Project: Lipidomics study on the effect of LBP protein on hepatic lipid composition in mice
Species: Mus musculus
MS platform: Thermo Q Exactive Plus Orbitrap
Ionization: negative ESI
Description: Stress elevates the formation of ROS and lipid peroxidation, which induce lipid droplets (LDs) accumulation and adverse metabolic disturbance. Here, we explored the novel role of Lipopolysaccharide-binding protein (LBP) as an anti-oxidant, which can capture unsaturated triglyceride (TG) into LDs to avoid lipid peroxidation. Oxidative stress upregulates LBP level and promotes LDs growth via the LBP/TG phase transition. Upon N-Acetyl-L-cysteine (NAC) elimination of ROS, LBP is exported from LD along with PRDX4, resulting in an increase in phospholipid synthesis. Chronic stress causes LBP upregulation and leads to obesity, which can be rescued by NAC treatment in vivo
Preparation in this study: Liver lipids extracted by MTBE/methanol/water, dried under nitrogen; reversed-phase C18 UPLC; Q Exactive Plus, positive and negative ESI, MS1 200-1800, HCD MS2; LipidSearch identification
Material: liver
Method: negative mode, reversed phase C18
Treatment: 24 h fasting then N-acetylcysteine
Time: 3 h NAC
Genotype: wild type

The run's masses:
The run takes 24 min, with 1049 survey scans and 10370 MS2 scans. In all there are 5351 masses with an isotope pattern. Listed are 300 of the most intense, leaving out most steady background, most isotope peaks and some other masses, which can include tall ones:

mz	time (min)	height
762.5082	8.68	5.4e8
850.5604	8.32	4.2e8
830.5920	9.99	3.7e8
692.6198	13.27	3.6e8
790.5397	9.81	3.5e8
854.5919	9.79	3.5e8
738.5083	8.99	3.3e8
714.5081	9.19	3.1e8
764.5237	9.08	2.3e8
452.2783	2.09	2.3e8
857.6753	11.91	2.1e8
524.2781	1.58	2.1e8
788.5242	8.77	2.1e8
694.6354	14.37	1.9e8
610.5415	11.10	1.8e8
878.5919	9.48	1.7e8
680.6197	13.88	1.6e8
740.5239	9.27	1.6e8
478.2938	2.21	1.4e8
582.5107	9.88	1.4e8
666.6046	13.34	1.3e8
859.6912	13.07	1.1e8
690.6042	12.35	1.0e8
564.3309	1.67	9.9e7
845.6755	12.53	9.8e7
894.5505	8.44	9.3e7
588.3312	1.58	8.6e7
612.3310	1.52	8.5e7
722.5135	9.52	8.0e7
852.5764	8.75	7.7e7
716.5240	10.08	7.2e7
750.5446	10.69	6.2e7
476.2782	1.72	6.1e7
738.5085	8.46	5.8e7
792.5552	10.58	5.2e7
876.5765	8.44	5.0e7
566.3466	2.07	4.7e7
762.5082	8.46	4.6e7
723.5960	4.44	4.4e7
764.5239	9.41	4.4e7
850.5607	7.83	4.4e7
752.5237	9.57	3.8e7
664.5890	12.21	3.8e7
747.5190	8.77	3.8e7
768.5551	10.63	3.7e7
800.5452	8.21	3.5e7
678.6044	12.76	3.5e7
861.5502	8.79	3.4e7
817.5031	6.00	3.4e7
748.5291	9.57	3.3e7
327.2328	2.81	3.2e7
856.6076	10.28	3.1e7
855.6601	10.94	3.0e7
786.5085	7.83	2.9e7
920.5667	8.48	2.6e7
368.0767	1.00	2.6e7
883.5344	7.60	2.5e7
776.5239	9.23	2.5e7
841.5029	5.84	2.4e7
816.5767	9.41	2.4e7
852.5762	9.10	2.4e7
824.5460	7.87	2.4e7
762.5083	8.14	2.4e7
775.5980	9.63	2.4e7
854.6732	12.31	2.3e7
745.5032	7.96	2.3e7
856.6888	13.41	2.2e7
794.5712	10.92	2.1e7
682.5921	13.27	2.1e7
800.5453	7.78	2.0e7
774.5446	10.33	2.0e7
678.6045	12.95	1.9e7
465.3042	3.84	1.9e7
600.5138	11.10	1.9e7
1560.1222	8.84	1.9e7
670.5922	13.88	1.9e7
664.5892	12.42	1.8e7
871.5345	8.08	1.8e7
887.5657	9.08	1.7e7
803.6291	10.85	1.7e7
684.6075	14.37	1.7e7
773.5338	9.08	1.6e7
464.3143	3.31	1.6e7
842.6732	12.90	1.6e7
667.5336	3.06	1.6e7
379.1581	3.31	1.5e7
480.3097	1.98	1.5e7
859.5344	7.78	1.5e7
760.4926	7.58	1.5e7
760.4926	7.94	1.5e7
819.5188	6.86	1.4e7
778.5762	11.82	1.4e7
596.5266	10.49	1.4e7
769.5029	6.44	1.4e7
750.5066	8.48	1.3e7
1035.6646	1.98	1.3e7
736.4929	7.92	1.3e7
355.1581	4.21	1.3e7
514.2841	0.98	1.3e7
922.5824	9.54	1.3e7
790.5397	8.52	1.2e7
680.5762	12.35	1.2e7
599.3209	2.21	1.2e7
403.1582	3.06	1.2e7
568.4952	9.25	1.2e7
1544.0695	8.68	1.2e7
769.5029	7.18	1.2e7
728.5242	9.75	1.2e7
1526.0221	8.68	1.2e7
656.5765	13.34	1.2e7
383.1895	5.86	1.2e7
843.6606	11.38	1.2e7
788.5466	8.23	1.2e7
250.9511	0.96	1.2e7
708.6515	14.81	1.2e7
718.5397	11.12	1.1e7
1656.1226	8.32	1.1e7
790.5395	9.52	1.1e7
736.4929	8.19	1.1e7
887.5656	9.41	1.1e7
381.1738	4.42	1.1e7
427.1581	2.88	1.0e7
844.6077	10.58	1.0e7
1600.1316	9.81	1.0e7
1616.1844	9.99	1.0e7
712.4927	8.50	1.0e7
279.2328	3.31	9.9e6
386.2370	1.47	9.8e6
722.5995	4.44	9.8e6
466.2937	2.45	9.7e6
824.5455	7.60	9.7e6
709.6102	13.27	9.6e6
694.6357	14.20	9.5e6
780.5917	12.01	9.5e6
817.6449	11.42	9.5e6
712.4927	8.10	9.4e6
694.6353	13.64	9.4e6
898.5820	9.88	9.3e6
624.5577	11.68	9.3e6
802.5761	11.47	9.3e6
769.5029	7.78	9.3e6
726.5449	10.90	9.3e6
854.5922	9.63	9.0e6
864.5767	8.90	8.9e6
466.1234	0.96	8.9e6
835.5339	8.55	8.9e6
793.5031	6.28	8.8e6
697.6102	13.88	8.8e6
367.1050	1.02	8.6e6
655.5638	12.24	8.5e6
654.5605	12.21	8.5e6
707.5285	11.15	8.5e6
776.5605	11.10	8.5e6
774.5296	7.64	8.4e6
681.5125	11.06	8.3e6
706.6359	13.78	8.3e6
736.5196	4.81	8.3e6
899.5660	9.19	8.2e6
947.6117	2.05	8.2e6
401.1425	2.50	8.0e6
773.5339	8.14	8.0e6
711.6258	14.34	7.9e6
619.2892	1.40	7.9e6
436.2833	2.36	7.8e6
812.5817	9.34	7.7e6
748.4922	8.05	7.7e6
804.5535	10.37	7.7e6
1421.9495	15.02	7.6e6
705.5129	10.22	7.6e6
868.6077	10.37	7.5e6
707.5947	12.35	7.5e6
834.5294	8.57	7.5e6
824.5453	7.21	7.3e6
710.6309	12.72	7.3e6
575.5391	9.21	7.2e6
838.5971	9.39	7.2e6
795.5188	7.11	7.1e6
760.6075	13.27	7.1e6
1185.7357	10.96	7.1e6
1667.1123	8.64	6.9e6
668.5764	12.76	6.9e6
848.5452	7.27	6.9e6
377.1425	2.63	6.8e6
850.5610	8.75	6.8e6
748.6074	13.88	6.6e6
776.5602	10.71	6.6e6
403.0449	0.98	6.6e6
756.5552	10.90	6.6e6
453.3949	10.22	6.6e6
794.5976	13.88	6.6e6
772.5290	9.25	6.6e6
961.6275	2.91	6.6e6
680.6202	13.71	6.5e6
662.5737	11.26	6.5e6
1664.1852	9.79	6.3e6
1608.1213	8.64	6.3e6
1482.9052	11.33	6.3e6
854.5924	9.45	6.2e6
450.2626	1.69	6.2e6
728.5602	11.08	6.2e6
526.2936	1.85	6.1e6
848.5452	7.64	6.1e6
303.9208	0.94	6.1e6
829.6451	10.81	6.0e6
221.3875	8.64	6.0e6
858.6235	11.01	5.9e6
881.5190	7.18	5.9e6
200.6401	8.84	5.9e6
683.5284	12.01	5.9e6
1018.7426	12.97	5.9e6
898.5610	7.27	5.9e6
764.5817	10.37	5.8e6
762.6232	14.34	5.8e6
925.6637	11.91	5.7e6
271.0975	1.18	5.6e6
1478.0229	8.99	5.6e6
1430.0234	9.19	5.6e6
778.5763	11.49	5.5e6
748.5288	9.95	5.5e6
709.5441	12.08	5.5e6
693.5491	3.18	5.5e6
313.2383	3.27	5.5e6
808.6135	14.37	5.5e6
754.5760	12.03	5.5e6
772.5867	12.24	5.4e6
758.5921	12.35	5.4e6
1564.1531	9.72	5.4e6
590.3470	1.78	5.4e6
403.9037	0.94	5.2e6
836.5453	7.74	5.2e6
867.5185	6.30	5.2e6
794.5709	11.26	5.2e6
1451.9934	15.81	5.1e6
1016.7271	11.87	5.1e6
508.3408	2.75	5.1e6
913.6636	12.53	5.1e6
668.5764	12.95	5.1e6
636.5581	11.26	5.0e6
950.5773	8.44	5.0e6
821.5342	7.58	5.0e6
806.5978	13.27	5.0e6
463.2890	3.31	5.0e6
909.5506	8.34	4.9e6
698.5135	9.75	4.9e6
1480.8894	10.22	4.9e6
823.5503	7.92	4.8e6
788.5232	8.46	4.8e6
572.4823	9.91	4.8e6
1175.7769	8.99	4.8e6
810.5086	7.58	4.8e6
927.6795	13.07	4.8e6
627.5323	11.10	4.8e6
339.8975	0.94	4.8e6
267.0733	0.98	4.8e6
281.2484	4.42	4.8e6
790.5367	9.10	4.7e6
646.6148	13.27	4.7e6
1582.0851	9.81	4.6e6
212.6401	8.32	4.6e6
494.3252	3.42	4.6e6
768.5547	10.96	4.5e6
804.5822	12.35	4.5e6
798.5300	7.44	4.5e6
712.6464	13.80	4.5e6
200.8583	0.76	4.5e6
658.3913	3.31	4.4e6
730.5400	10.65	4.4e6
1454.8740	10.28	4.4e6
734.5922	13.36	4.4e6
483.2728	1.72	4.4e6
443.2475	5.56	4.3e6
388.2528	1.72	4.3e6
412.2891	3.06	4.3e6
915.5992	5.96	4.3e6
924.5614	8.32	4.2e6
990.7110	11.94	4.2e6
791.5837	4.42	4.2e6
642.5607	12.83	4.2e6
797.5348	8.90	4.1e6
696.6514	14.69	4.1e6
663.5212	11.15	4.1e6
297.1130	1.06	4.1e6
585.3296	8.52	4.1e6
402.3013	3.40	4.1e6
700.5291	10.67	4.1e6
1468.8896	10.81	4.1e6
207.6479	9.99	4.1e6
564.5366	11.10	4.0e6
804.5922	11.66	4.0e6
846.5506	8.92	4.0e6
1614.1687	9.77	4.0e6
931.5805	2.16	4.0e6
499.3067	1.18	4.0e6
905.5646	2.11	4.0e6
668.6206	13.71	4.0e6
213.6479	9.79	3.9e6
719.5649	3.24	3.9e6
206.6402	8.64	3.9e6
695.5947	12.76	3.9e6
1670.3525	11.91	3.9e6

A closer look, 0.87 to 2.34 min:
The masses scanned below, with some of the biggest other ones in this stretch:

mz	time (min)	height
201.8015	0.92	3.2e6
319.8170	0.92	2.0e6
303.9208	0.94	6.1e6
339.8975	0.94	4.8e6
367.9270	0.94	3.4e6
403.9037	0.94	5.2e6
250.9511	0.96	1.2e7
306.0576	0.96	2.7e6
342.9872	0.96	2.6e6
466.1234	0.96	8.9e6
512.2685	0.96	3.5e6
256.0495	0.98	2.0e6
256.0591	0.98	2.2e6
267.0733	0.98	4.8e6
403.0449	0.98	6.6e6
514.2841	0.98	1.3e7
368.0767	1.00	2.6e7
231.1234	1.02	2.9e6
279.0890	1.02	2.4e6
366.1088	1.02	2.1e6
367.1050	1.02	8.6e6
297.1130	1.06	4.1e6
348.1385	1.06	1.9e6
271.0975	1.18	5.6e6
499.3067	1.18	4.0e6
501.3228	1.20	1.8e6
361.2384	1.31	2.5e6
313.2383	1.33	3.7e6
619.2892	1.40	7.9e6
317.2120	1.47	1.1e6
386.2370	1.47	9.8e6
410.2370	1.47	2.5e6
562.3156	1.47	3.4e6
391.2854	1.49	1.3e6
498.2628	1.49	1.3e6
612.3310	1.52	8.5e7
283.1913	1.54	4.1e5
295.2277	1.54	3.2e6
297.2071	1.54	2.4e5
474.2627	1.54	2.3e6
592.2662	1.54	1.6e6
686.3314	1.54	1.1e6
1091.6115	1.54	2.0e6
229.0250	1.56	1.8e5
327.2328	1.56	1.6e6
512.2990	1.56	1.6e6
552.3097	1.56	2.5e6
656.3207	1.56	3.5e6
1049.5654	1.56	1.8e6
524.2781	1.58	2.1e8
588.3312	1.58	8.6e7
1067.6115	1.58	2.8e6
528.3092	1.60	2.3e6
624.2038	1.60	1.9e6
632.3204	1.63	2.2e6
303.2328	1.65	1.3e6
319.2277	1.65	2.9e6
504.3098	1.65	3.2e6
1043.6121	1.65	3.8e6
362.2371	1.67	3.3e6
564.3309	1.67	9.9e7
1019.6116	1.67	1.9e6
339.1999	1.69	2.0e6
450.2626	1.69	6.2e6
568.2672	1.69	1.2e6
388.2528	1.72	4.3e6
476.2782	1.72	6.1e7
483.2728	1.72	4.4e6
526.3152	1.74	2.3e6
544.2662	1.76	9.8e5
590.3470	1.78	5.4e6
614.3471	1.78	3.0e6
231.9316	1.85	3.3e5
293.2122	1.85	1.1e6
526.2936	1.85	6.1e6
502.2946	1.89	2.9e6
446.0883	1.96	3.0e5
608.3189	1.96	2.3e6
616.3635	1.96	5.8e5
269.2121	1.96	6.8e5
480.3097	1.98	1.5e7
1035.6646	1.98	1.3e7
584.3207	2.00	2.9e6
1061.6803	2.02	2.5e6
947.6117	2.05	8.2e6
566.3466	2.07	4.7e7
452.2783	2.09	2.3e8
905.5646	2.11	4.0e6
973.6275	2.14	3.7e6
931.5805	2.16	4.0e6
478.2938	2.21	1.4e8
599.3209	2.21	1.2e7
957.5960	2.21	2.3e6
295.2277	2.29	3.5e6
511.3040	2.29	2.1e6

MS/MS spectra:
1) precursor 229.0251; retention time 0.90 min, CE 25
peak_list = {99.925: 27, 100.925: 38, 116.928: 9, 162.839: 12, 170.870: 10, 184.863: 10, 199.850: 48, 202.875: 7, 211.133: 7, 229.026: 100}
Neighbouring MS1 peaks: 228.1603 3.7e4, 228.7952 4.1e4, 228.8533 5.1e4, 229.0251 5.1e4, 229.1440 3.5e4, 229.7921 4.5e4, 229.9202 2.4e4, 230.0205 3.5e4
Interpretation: Reads as inorganic or metal-containing ion. The spectrum may be mixed.

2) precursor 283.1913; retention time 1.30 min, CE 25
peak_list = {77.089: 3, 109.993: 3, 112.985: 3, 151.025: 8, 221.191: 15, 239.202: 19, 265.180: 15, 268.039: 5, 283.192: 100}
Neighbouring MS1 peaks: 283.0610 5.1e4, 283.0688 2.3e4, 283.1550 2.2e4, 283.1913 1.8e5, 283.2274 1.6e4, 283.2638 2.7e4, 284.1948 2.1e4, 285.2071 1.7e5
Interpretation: Likely formula C16H28O4 ([M-H]-, ion C16H27O4-).
Annotated peaks: 221.191 = C15H25O- (loss of CH2O3); 239.202 = C15H27O2- (loss of CO2); 265.180 = C16H25O3- (loss of H2O); 283.192 = C16H27O4- precursor

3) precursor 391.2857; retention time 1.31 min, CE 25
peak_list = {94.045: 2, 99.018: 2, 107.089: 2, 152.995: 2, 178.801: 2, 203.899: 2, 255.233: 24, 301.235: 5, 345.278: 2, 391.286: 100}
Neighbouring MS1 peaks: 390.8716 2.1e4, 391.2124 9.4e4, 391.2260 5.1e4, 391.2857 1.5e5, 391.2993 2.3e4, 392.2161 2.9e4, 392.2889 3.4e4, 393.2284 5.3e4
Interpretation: Ion formula probably C24H39O4-. A better scan would help confirm this. The spectrum may be mixed.
Annotated peaks: 255.233 = C16H31O2- (loss of C8H8O2); 391.286 = C24H39O4- precursor

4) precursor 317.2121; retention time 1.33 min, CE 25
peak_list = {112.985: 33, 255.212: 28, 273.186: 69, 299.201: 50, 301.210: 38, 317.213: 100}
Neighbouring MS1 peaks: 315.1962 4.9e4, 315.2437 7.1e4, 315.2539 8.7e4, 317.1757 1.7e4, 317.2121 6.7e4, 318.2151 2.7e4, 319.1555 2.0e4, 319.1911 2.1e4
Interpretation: The ion is C20H29O3-.
Annotated peaks: 255.212 = C19H27- (loss of CH2O3); 273.186 = C18H25O2- (loss of C2H4O); 299.201 = C20H27O2- (loss of H2O); 317.213 = C20H29O3- precursor

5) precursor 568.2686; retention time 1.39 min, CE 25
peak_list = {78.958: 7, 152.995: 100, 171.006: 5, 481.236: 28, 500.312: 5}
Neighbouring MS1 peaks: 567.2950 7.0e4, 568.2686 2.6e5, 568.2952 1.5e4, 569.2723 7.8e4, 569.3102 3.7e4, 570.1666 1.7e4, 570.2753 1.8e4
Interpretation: The ion is C28H43NO9P-. Class: Glycerophospholipids.
Annotated peaks: 78.958 = O3P-; 152.995 = C3H6O5P-; 171.006 = C3H8O6P-; 481.236 = C25H38O7P- (loss of C3H5NO2)

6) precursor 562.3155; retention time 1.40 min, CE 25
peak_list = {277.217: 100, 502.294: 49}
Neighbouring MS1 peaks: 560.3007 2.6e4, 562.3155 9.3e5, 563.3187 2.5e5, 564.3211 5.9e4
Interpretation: LPC 18:3, C26H48NO7P, [M+HCOO]-; lysophosphatidylcholine by its class-specific fragments.
Annotated peaks: 277.217 = C18H29O2-; 502.294 = C25H45NO7P- (loss of C2H4O2)

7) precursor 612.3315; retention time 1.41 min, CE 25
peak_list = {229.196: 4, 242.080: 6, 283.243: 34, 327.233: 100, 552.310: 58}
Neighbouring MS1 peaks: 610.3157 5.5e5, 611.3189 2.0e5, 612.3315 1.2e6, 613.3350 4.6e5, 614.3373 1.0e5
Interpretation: [M+HCOO]- of LPC 22:6, C30H50NO7P (rule-based lipid annotation). The chain is known only by its carbons and double bonds.
Annotated peaks: 229.196 = C17H25-; 242.080 = C7H17NO6P-; 283.243 = C21H31-; 327.233 = C22H31O2-; 552.310 = C29H47NO7P- (loss of C2H4O2)

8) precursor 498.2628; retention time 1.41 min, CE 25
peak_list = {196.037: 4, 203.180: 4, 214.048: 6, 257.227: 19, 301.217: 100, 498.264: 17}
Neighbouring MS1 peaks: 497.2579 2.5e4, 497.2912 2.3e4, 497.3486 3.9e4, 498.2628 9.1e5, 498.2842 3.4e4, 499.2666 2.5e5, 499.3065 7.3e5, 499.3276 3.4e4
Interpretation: Lipid: LPE 20:5 (C25H42NO7P, [M-H]-).
Annotated peaks: 196.037 = C5H11NO5P-; 203.180 = C15H23-; 214.048 = C5H13NO6P-; 257.227 = C19H29-; 301.217 = C20H29O2- (loss of C5H12NO5P); 498.264 = C25H41NO7P- precursor

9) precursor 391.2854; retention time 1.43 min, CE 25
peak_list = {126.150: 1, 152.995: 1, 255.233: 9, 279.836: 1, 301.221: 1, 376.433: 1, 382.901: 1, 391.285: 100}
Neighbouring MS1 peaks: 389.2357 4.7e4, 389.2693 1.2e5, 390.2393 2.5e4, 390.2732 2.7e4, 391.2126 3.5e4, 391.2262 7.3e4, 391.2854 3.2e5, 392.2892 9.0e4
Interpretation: Ion formula probably C24H39O4-.
Annotated peaks: 255.233 = C16H31O2- (loss of C8H8O2); 391.285 = C24H39O4- precursor

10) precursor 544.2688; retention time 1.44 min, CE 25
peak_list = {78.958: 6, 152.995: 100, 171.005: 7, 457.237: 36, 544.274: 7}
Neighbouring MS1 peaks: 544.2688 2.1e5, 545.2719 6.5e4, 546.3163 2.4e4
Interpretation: The ion is C26H43NO9P-. Class: Glycerophospholipids.
Annotated peaks: 152.995 = C3H6O5P-; 171.005 = C3H8O6P-; 457.237 = C23H38O7P- (loss of C3H5NO2); 544.274 = C26H43NO9P- precursor

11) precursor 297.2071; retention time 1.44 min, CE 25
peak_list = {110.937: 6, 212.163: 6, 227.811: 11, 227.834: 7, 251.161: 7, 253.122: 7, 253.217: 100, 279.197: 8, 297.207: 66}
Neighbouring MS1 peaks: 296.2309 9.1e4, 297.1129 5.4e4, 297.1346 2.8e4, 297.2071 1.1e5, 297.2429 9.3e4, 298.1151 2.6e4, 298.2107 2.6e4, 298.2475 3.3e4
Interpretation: Likely formula C17H30O4 ([M-H]-, ion C17H29O4-). The spectrum may be mixed.
Chance of each structure for C17H30O4 [M-H]-: Nephrosteranic acid, CCCCCCCCCCCC1OC(=O)C(C)C1C(=O)O, p=9%; Acaranoic acid, CCCCCCCCCCC1CC(C(=O)O)C(C)C(=O)O1, p=4%; not listed, p=87%
Annotated peaks: 253.217 = C16H29O2- (loss of CO2); 279.197 = C17H27O3- (loss of H2O); 297.207 = C17H29O4- precursor

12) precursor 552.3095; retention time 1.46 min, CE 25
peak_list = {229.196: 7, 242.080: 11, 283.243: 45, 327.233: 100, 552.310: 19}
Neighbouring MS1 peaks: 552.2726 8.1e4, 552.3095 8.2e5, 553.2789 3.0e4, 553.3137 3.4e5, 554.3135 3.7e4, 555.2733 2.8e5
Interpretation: Appears at about the same time as scan 7, whose fragments include this mass, so it may be a piece formed before the scan. Going by this scan only: The ion is C29H47NO7P-. Class: Glycerophospholipids.
Annotated peaks: 229.196 = C17H25-; 242.080 = C7H17NO6P-; 283.243 = C21H31-; 327.233 = C22H31O2-; 552.310 = C29H47NO7P- precursor

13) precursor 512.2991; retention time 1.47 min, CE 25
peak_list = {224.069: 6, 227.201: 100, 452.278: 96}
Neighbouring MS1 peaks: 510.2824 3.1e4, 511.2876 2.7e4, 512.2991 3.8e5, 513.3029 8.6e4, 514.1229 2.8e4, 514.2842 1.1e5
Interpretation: lysophosphatidylcholine; LPC 14:0; C22H46NO7P; [M+HCOO]-. The spectrum gives chain length, not branching or attachment site.
Annotated peaks: 224.069 = C7H15NO5P-; 227.201 = C14H27O2-; 452.278 = C21H43NO7P- (loss of C2H4O2)

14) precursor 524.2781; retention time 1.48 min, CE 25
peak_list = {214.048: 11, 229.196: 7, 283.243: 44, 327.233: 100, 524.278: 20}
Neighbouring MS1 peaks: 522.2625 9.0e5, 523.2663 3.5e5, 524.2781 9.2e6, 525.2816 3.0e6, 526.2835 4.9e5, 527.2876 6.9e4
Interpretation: lysophosphatidylethanolamine; LPE 22:6; C27H44NO7P; [M-H]-. Double-bond position and branching are not determined.
Annotated peaks: 214.048 = C5H13NO6P-; 229.196 = C17H25-; 283.243 = C21H31-; 327.233 = C22H31O2- (loss of C5H12NO5P); 524.278 = C27H43NO7P- precursor

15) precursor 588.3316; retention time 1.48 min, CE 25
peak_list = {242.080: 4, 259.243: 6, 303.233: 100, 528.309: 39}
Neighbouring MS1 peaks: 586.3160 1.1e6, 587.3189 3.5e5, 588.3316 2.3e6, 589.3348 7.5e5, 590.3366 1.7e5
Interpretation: Level 3: LPC 20:4 | C28H50NO7P | [M+HCOO]-. Double-bond position and branching are not determined.
Annotated peaks: 242.080 = C7H17NO6P-; 259.243 = C19H31-; 303.233 = C20H31O2-; 528.309 = C27H47NO7P- (loss of C2H4O2)

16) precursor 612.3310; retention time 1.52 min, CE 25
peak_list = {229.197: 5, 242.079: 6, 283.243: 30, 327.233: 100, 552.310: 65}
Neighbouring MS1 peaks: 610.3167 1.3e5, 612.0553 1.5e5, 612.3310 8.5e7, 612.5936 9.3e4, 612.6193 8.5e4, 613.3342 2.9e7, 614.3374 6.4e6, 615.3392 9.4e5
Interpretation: [M+HCOO]- of LPC 22:6, C30H50NO7P (rule-based lipid annotation).
Annotated peaks: 229.197 = C17H25-; 242.079 = C7H17NO6P-; 283.243 = C21H31-; 327.233 = C22H31O2-; 552.310 = C29H47NO7P- (loss of C2H4O2)

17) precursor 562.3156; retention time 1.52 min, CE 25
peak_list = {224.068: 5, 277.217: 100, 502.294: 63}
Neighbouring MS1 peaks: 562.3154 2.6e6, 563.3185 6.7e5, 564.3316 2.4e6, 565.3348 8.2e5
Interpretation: LPC 18:3, C26H48NO7P, [M+HCOO]-; lysophosphatidylcholine by its class-specific fragments. Double-bond position and branching are not determined.
Annotated peaks: 224.068 = C7H15NO5P-; 277.217 = C18H29O2-; 502.294 = C25H45NO7P- (loss of C2H4O2)

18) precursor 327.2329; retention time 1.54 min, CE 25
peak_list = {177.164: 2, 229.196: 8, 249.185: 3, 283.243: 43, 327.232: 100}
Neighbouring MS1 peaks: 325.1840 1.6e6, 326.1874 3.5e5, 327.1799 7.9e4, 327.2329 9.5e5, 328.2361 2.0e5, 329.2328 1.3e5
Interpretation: Appears at about the same time as scan 7, whose fragments include this mass, so it may be a piece formed before the scan. From this scan alone: The ion is C22H31O2-. Class: Fatty Acyls. Possibly formed in the source.
Annotated peaks: 177.164 = C13H21- (loss of C9H10O2); 229.196 = C17H25- (loss of C5H6O2); 249.185 = C16H25O2- (loss of C6H6); 283.243 = C21H31- (loss of CO2); 327.232 = C22H31O2- precursor

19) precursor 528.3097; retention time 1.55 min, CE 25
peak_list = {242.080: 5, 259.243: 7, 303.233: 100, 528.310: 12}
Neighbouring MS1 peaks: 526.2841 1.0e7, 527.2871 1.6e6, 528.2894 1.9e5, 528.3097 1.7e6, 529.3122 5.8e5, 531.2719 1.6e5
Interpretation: Comes out with scan 15, whose fragments include this mass, so it may be a piece formed before the scan. From this scan alone: The ion is C27H47NO7P-. Class: Glycerophospholipids.
Annotated peaks: 242.080 = C7H17NO6P-; 259.243 = C19H31-; 303.233 = C20H31O2-; 528.310 = C27H47NO7P- precursor

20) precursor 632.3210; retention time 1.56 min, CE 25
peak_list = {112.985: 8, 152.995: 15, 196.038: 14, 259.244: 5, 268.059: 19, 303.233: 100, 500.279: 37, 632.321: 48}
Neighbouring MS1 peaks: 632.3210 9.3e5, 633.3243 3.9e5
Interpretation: The ion is C30H51NO11P-. This ion alone may not settle the call.
Annotated peaks: 152.995 = C3H6O5P-; 196.038 = C5H11NO5P-; 259.244 = C19H31-; 268.059 = C8H15NO7P-; 303.233 = C20H31O2-; 500.279 = C25H43NO7P- (loss of C5H8O4); 632.321 = C30H51NO11P- precursor

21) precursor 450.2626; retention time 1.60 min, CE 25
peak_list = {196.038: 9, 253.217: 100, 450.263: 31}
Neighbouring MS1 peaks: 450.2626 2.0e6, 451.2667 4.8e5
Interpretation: A weak lead: LPE 16:1, C21H42NO7P, [M-H]-.
Annotated peaks: 196.038 = C5H11NO5P-; 253.217 = C16H29O2- (loss of C5H12NO5P); 450.263 = C21H41NO7P- precursor

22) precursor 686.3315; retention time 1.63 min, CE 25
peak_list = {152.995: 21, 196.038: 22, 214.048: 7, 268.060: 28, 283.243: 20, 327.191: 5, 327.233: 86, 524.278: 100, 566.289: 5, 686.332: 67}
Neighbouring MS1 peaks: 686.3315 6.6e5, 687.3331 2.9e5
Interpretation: Ion formula probably C33H53NO12P-.
Chance of each structure for C33H54NO12P [M-H]-: CCC=CCC=CCC=CCC=CCC=CCC=CCCC(=O)OCC(O)COP(=O)(O)OCCNCC1(O)OCC(O)C(O)C1O, p=32%; CCC=CCC=CCC=CCC=CCC=CCC=CCCC(=O)OC(CO)COP(=O)(O)OCCNCC1(O)OCC(O)C(O)C1O, p=27%; not listed, p=41%
Annotated peaks: 152.995 = C3H6O5P-; 196.038 = C5H11NO5P-; 214.048 = C5H13NO6P-; 268.060 = C8H15NO7P-; 283.243 = C21H31-; 327.233 = C22H31O2-; 524.278 = C27H43NO7P- (loss of C6H10O5); 566.289 = C29H45NO8P- (loss of C4H8O4); 686.332 = C33H53NO12P- precursor

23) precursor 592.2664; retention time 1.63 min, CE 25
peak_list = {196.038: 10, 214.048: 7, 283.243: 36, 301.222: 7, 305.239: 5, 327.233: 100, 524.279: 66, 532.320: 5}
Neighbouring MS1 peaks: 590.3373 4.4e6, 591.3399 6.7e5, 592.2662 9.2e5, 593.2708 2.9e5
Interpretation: Elutes with scan 14, and the two masses fit one molecule, C27H44NO7P, as [M-H]- there and [M-H+HCOONa]- here. A weak lead: LPE 22:6, C27H44NO7P, [M-H+HCOONa]-. This ion alone may not settle the call.
Annotated peaks: 283.243 = C21H31-; 327.233 = C22H31O2-; 524.279 = C27H43NO7P- (loss of CHNaO2)

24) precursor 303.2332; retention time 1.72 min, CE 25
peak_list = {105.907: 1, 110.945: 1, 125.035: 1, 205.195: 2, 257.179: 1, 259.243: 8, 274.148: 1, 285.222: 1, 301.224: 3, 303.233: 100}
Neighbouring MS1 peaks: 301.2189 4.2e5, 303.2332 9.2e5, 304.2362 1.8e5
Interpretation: Comes out with scan 20, which has this ion among its fragments, so it may be a piece broken off in the ion source. Without that clue: Likely the lipid FA 20:4 (C20H32O2, [M-H]-). A better scan would help confirm this.
Annotated peaks: 205.195 = C15H25- (loss of C5H6O2); 259.243 = C19H31- (loss of CO2); 285.222 = C20H29O- (loss of H2O); 303.233 = C20H31O2- precursor

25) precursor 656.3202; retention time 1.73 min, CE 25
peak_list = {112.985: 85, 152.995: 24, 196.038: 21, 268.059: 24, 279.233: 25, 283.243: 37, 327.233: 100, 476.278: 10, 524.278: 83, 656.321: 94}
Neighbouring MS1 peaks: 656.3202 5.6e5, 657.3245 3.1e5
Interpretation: This mass peaks at the same time as that of scan 15, and the two masses fit one molecule, C28H50NO7P, as [M+HCOO]- there and [M+HCOO+HCOONa]- here. The ion is then C30H52NNaO11P-.
Annotated peaks: 112.985 = C2H2NaO4-; 279.233 = C18H31O2-; 283.243 = C21H31-; 327.233 = C22H31O2-; 524.278 = C27H43NO7P-; 656.321 = C30H52NNaO11P- precursor

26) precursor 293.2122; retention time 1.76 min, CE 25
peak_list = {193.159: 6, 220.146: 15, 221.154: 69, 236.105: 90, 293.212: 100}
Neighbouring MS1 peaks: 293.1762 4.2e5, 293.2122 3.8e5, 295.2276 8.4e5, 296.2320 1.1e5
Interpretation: Likely formula C18H30O3 ([M-H]-, ion C18H29O3-). The spectrum may be mixed.

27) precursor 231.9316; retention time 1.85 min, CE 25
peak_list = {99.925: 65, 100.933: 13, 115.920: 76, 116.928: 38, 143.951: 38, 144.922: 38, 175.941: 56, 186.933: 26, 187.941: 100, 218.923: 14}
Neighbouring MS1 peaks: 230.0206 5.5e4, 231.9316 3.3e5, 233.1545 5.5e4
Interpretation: Reads as inorganic or metal-containing ion.

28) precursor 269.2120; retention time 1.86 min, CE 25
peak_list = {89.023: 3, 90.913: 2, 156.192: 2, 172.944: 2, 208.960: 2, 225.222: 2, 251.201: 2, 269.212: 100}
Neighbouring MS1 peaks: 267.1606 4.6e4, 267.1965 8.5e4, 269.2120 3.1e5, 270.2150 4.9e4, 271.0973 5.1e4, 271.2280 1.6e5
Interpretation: The ion is C16H29O3-. A better scan would help confirm this.

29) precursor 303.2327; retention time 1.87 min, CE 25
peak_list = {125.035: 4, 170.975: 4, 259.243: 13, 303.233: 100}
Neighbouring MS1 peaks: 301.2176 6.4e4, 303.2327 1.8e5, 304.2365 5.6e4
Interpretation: This mass peaks at the same time as that of scan 20, which has this ion among its fragments, so it may be a piece formed before the scan. From this scan alone: Likely formula C20H32O2 ([M-H]-, ion C20H31O2-).
Annotated peaks: 259.243 = C19H31- (loss of CO2); 303.233 = C20H31O2- precursor

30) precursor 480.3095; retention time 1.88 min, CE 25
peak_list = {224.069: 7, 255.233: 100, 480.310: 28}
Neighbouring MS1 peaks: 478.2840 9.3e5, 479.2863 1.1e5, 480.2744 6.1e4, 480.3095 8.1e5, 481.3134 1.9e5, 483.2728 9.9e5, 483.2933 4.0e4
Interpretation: Likely formula C23H48NO7P ([M-H]-, ion C23H47NO7P-). Class: Glycerophospholipids.
Annotated peaks: 224.069 = C7H15NO5P-; 255.233 = C16H31O2-; 480.310 = C23H47NO7P- precursor

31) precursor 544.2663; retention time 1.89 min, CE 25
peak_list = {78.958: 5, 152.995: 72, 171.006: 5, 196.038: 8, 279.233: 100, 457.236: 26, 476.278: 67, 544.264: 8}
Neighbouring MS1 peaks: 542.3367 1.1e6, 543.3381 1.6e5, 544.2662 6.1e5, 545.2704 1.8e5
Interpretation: A weak lead: LPE 18:2, C23H44NO7P, [M-H+HCOONa]-. This ion alone may not settle the call.
Annotated peaks: 279.233 = C18H31O2-; 457.236 = C23H38O7P-; 476.278 = C23H43NO7P- (loss of CHNaO2); 544.264 = C24H44NNaO9P- precursor

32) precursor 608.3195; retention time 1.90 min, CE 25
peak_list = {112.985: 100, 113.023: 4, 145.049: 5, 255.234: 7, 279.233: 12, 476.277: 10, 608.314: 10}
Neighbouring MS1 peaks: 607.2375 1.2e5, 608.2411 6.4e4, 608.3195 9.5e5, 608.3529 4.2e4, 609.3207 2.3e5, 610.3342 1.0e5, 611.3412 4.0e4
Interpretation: Ion formula probably C26H52NNaO11P-. This ion alone may not settle the call.
Annotated peaks: 112.985 = C2H2NaO4-; 113.023 = C5H5O3-; 279.233 = C18H31O2-; 476.277 = C23H43NO7P-; 608.314 = C26H52NNaO11P- precursor

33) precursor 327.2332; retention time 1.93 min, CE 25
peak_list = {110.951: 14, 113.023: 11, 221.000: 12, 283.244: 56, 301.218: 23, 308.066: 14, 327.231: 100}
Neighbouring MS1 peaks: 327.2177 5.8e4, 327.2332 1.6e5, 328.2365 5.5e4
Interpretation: This mass peaks at the same time as that of scan 7, which has this ion among its fragments, so it may be a piece broken off in the ion source. From this scan alone: The ion is C22H31O2-. Possibly formed in the source.

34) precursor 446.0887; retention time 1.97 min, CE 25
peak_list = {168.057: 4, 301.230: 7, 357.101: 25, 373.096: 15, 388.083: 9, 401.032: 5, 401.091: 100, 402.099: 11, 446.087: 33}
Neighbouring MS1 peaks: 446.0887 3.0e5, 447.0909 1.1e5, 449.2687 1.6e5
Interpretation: Neutral losses: CO2 to 402.099. Ranked ion formulas (unconfirmed): C24H16NO8- 0.85. If right, neutral C24H17NO8, [M-H]-. If C24H16NO8-: peaks explained: 402.099 C23H16NO6-, 388.083 C22H14NO6-. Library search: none.

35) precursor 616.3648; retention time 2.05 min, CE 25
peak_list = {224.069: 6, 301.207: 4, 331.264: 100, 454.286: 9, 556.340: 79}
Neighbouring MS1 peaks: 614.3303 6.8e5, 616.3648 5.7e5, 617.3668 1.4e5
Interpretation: A weak lead: LPC 22:4, C30H54NO7P, [M+HCOO]-.
Annotated peaks: 224.069 = C7H15NO5P-; 331.264 = C22H35O2-; 556.340 = C29H51NO7P- (loss of C2H4O2)

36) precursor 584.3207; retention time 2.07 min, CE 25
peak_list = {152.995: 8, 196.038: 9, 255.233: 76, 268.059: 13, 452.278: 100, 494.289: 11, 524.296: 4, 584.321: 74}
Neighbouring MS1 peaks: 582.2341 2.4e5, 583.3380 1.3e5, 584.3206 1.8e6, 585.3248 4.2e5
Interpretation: Likely formula C26H52NO11P ([M-H]-, ion C26H51NO11P-).
Chance of each structure for C26H52NO11P [M-H]-: CCCCCCCCCCCCCCCC(=O)OCC(COP(=O)(O)OCCN)OC1OCC(O)C(O)C1O (in silico), p=11%; not listed, p=89%
Annotated peaks: 152.995 = C3H6O5P-; 196.038 = C5H11NO5P-; 255.233 = C16H31O2-; 268.059 = C8H15NO7P-; 452.278 = C21H43NO7P- (loss of C5H8O4); 494.289 = C23H45NO8P- (loss of C3H6O3); 584.321 = C26H51NO11P- precursor

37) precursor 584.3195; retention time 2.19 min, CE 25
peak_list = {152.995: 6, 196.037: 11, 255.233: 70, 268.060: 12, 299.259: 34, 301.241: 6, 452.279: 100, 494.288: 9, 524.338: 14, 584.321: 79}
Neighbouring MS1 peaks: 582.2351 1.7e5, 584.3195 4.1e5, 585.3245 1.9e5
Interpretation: Likely formula C26H52NO11P ([M-H]-, ion C26H51NO11P-).
Chance of each structure for C26H52NO11P [M-H]-: CCCCCCCCCCCCCCCC(=O)OCC(COP(=O)(O)OCCN)OC1OCC(O)C(O)C1O (in silico), p=11%; not listed, p=89%
Annotated peaks: 152.995 = C3H6O5P-; 196.037 = C5H11NO5P-; 255.233 = C16H31O2-; 299.259 = C18H35O3-; 452.279 = C21H43NO7P- (loss of C5H8O4); 494.288 = C23H45NO8P- (loss of C3H6O3); 584.321 = C26H51NO11P- precursor

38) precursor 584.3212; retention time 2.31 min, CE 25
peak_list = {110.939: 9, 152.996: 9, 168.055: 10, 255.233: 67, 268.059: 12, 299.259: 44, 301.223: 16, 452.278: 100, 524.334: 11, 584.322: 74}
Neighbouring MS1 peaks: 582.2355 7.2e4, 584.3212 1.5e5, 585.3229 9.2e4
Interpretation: Likely formula C26H52NO11P ([M-H]-, ion C26H51NO11P-).
Chance of each structure for C26H52NO11P [M-H]-: CCCCCCCCCCCCCCCC(=O)OCC(COP(=O)(O)OCCN)OC1OCC(O)C(O)C1O (in silico), p=11%; not listed, p=89%
Annotated peaks: 152.996 = C3H6O5P-; 255.233 = C16H31O2-; 268.059 = C8H15NO7P-; 299.259 = C18H35O3-; 452.278 = C21H43NO7P- (loss of C5H8O4); 584.322 = C26H51NO11P- precursor

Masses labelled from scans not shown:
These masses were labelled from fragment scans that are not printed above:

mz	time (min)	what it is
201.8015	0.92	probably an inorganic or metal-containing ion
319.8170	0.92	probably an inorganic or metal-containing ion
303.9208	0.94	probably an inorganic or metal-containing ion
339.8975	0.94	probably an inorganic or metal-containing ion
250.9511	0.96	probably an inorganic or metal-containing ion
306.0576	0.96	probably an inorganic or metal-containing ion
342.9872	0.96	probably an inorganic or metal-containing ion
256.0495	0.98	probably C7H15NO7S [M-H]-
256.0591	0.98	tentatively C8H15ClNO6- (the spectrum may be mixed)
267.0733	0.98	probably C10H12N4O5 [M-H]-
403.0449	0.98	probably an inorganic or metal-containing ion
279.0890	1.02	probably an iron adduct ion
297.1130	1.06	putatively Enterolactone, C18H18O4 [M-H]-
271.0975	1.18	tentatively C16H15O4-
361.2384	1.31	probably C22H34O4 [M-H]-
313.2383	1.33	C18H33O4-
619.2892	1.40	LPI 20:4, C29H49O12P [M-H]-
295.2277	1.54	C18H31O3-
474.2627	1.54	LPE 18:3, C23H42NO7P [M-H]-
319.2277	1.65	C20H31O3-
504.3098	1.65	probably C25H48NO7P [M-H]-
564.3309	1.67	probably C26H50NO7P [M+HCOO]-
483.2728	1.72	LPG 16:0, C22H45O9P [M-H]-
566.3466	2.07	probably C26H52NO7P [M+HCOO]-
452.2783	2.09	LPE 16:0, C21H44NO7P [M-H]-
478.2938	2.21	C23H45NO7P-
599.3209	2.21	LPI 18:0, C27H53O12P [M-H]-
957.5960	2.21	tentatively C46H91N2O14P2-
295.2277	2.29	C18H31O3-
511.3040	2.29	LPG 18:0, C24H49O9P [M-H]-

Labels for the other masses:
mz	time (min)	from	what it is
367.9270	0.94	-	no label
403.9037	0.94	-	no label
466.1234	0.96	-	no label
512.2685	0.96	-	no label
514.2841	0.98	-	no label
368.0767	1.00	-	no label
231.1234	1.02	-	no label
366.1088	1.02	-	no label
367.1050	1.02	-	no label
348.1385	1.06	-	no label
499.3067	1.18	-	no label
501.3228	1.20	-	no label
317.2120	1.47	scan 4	C20H29O3-
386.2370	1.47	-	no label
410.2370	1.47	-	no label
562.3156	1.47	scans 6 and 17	LPC 18:3, C26H48NO7P [M+HCOO]-
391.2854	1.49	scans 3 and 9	tentatively C24H39O4- (the spectrum may be mixed)
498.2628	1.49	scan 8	LPE 20:5, C25H42NO7P [M-H]-
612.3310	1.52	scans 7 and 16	LPC 22:6, C30H50NO7P [M+HCOO]-
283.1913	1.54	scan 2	probably C16H28O4 [M-H]-
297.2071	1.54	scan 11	probably C17H30O4 [M-H]- (the spectrum may be mixed)
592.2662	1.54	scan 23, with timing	probably [M-H+HCOONa]- of the molecule that gives 524.2781 (LPE 22:6)
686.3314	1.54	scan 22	tentatively C33H53NO12P-
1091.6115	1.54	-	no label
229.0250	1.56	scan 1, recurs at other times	probably an inorganic or metal-containing ion (perhaps background, or a peak's tail)
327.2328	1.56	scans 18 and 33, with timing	C22H31O2-, probably an in-source fragment of the molecule that gives 524.2781 (LPE 22:6)
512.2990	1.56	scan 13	LPC 14:0, C22H46NO7P [M+HCOO]-
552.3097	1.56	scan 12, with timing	C29H47NO7P-, probably an in-source fragment of the molecule that gives 612.3310 (LPC 22:6)
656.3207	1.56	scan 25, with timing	probably [M+HCOO+HCOONa]- of the molecule that gives 588.3312 (LPC 20:4)
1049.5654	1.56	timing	probably [2M-H]- of the molecule that gives 524.2781 (LPE 22:6)
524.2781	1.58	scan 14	LPE 22:6, C27H44NO7P [M-H]-
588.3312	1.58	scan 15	LPC 20:4, C28H50NO7P [M+HCOO]-
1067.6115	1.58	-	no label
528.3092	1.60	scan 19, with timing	C27H47NO7P-, probably an in-source fragment of the molecule that gives 588.3312 (LPC 20:4)
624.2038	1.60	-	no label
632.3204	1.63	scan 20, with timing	probably C30H51NO11P-, though it may just be [M+HCOO+HCOONa]- of the molecule that gives 564.3309 (C26H50NO7P)
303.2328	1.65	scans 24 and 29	likely FA 20:4, C20H32O2 [M-H]-
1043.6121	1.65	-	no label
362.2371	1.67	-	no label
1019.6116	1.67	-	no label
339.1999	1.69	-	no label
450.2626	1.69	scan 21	tentatively LPE 16:1, C21H42NO7P [M-H]-
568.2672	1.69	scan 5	C28H43NO9P-
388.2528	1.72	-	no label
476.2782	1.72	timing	probably [M-H]- of the molecule that gives 544.2662 (tentatively LPE 18:2)
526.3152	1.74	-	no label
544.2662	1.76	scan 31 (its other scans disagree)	tentatively LPE 18:2, C23H44NO7P [M-H+HCOONa]-
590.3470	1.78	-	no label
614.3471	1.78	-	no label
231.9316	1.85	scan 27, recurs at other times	probably an inorganic or metal-containing ion (perhaps background, or a peak's tail)
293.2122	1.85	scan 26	probably C18H30O3 [M-H]- (the spectrum may be mixed)
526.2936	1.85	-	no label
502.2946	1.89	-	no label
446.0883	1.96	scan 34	no label
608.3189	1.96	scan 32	tentatively C26H52NNaO11P-
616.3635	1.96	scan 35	tentatively LPC 22:4, C30H54NO7P [M+HCOO]-
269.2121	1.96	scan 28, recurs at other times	probably C16H29O3- (perhaps background, or a peak's tail)
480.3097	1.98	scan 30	probably C23H48NO7P [M-H]-
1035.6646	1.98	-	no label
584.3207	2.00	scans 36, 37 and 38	probably C26H52NO11P [M-H]-
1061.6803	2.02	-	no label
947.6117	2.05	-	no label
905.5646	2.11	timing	probably [2M-H]- of the molecule that gives 452.2783 (LPE 16:0)
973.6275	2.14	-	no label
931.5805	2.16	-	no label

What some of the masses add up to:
- At 1.52 min, 2 masses probably come from one molecule, LPC 22:6 (C30H50NO7P): 612.3310 [M+HCOO]- and 552.3097 fragment.
- At 1.58 min, 4 masses probably come from one molecule, LPE 22:6 (C27H44NO7P): 524.2781 [M-H]-, 592.2662 [M-H+HCOONa]-, 1049.5654 [2M-H]- and 327.2328 fragment.
- At 1.58 min, 3 masses probably come from one molecule, LPC 20:4 (C28H50NO7P): 588.3312 [M+HCOO]-, 656.3207 [M+HCOO+HCOONa]- and 528.3092 fragment.
- At 1.76 min, 2 masses probably come from one molecule, tentatively LPE 18:2 (C23H44NO7P): 544.2662 [M-H+HCOONa]- and 476.2782 [M-H]-.
- At 2.09 min, 2 masses probably come from one molecule, LPE 16:0 (C21H44NO7P): 452.2783 [M-H]- and 905.5646 [2M-H]-.